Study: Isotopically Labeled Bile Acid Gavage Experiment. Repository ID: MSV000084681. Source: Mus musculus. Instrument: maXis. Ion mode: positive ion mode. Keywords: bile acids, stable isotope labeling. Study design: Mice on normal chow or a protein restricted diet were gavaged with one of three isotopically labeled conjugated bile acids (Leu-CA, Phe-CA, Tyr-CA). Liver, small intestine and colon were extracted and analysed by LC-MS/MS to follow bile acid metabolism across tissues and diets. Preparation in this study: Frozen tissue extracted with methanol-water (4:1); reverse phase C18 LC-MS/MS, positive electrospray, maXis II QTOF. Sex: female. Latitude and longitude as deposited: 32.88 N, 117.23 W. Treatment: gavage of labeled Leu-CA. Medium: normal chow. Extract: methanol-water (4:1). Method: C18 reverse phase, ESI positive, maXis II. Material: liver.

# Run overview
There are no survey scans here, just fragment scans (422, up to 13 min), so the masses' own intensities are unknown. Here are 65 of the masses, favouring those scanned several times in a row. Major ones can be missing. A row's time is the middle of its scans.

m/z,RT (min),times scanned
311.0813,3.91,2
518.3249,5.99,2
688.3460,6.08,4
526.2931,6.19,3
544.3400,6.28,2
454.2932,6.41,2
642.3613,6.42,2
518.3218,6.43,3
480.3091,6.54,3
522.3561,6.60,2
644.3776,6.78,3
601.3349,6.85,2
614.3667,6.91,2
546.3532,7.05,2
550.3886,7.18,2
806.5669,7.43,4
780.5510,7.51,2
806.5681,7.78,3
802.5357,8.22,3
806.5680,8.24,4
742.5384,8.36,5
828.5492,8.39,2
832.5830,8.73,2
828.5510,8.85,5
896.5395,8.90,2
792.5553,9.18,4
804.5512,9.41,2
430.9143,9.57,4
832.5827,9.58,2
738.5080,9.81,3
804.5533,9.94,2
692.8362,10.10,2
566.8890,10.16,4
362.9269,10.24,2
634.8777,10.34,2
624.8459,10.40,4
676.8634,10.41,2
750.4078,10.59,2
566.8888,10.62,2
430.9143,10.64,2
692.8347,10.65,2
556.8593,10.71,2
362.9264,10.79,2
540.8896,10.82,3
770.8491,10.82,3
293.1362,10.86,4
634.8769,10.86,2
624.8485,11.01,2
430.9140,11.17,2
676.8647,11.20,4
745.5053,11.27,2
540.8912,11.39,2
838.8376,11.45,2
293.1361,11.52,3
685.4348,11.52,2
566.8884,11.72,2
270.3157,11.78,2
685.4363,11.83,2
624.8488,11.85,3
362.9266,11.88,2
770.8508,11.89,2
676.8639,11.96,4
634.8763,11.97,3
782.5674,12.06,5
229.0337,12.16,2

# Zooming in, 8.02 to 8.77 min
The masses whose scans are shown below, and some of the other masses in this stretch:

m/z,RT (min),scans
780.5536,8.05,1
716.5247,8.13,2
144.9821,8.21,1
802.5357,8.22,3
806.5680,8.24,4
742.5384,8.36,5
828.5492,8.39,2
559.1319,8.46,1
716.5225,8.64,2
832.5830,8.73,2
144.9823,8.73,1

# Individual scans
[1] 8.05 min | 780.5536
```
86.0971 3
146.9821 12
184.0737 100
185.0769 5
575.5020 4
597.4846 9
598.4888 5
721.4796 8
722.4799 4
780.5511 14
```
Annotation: Ion formula probably C42H80NNaO8P+. Estimated probability 0.62. Likely class: Glycerophospholipids.
Peaks:
  146.9821 = C2H5NaO4P+
  721.4796 = C39H71NaO8P+ (loss of C3H9N)
  780.5511 = C42H80NNaO8P+ precursor

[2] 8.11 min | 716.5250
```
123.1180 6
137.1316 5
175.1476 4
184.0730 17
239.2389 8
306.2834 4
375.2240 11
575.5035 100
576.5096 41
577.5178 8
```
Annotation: Ion formula C39H75NO8P+; adduct and structure open. Estimated probability 1.00.
Peaks:
  137.1316 = C10H17+
  175.1476 = C13H19+
  184.0730 = C5H15NO4P+
  575.5035 = C37H67O4+
  577.5178 = C37H69O4+

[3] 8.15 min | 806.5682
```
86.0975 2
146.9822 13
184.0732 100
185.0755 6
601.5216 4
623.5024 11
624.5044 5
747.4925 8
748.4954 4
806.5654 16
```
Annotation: C46H81NO8P+; most likely C46H80NO8P as [M+H]+. No structure assigned. Estimated probability 0.92.
Peaks:
  184.0732 = C5H15NO4P+
  806.5654 = C46H81NO8P+ precursor

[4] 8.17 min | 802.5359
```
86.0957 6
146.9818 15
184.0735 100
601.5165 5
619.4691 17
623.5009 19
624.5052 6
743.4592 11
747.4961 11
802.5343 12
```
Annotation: Ion formula C44H78NNaO8P+; adduct and structure open. Estimated probability 0.94.
Peaks:
  86.0957 = C5H12N+
  146.9818 = C2H5NaO4P+
  601.5165 = C37H70NaO4+
  802.5343 = C44H78NNaO8P+ precursor

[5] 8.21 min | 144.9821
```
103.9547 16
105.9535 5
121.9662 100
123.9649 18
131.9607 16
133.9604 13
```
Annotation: Likely inorganic or metal-containing ion. Estimated probability 0.80.

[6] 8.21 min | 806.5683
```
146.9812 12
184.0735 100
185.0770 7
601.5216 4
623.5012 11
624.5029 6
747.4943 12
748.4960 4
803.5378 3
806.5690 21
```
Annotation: C46H81NO8P+; most likely C46H80NO8P as [M+H]+. No structure assigned. Estimated probability 0.92.
Peaks:
  184.0735 = C5H15NO4P+
  747.4943 = C43H72O8P+ (loss of C3H9N)
  806.5690 = C46H81NO8P+ precursor

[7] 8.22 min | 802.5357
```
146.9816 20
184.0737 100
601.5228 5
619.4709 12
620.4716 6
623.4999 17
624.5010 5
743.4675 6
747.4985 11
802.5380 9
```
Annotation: Ion formula C44H78NNaO8P+; adduct and structure open. Estimated probability 0.94.
Peaks:
  146.9816 = C2H5NaO4P+
  747.4985 = C43H72O8P+
  802.5380 = C44H78NNaO8P+ precursor

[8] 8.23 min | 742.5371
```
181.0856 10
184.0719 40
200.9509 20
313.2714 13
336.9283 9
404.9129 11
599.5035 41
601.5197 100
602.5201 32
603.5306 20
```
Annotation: Ion formula C41H77NO8P+; adduct and structure open. Estimated probability 0.99. Likely class: Glycerophospholipids.
Peaks:
  181.0856 = C10H13O3+
  599.5035 = C39H67O4+
  601.5197 = C39H69O4+

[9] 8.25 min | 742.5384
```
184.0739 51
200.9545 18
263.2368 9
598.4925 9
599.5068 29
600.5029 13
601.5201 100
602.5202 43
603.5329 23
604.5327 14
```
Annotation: Ion formula C41H77NO8P+; adduct and structure open. Estimated probability 0.99. Likely class: Glycerophospholipids.
Peaks:
  184.0739 = C5H15NO4P+
  263.2368 = C18H31O+
  601.5201 = C39H69O4+
  603.5329 = C39H71O4+

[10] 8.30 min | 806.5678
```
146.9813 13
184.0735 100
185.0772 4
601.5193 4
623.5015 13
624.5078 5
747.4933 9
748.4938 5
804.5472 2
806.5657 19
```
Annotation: C46H81NO8P+; most likely C46H80NO8P as [M+H]+. No structure assigned. Estimated probability 0.92.
Peaks:
  184.0735 = C5H15NO4P+
  601.5193 = C39H69O4+
  747.4933 = C43H72O8P+ (loss of C3H9N)
  748.4938 = C42H71NO8P+ (loss of C4H10)
  806.5657 = C46H81NO8P+ precursor

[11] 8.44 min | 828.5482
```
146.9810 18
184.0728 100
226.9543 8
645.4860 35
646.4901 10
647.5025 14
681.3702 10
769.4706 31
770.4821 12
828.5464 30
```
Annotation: Ion formula probably C46H80NNaO8P+. Estimated probability 0.89.
Peaks:
  146.9810 = C2H5NaO4P+
  828.5464 = C46H80NNaO8P+ precursor

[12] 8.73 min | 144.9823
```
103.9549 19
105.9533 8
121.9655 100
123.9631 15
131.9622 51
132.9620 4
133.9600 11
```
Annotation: Likely inorganic or metal-containing ion. Estimated probability 0.80.

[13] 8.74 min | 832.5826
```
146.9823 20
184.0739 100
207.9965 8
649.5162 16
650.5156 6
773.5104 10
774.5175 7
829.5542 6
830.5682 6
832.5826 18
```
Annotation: Ion formula probably C46H84NNaO8P+. Estimated probability 0.61.
Peaks:
  146.9823 = C2H5NaO4P+
  773.5104 = C43H75NaO8P+ (loss of C3H9N)
  832.5826 = C46H84NNaO8P+ precursor

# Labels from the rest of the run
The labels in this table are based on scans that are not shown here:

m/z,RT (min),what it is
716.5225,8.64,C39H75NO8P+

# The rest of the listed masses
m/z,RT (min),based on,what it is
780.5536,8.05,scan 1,tentatively C42H80NNaO8P+
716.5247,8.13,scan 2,C39H75NO8P+
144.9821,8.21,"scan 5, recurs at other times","probably an inorganic or metal-containing ion (perhaps background, or a peak's tail)"
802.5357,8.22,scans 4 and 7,C44H78NNaO8P+
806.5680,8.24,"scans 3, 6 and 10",probably C46H80NO8P [M+H]+
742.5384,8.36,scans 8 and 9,C41H77NO8P+
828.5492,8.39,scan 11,tentatively C46H80NNaO8P+
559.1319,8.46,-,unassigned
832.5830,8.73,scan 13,tentatively C46H84NNaO8P+
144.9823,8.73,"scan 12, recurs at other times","probably an inorganic or metal-containing ion (perhaps background, or a peak's tail)"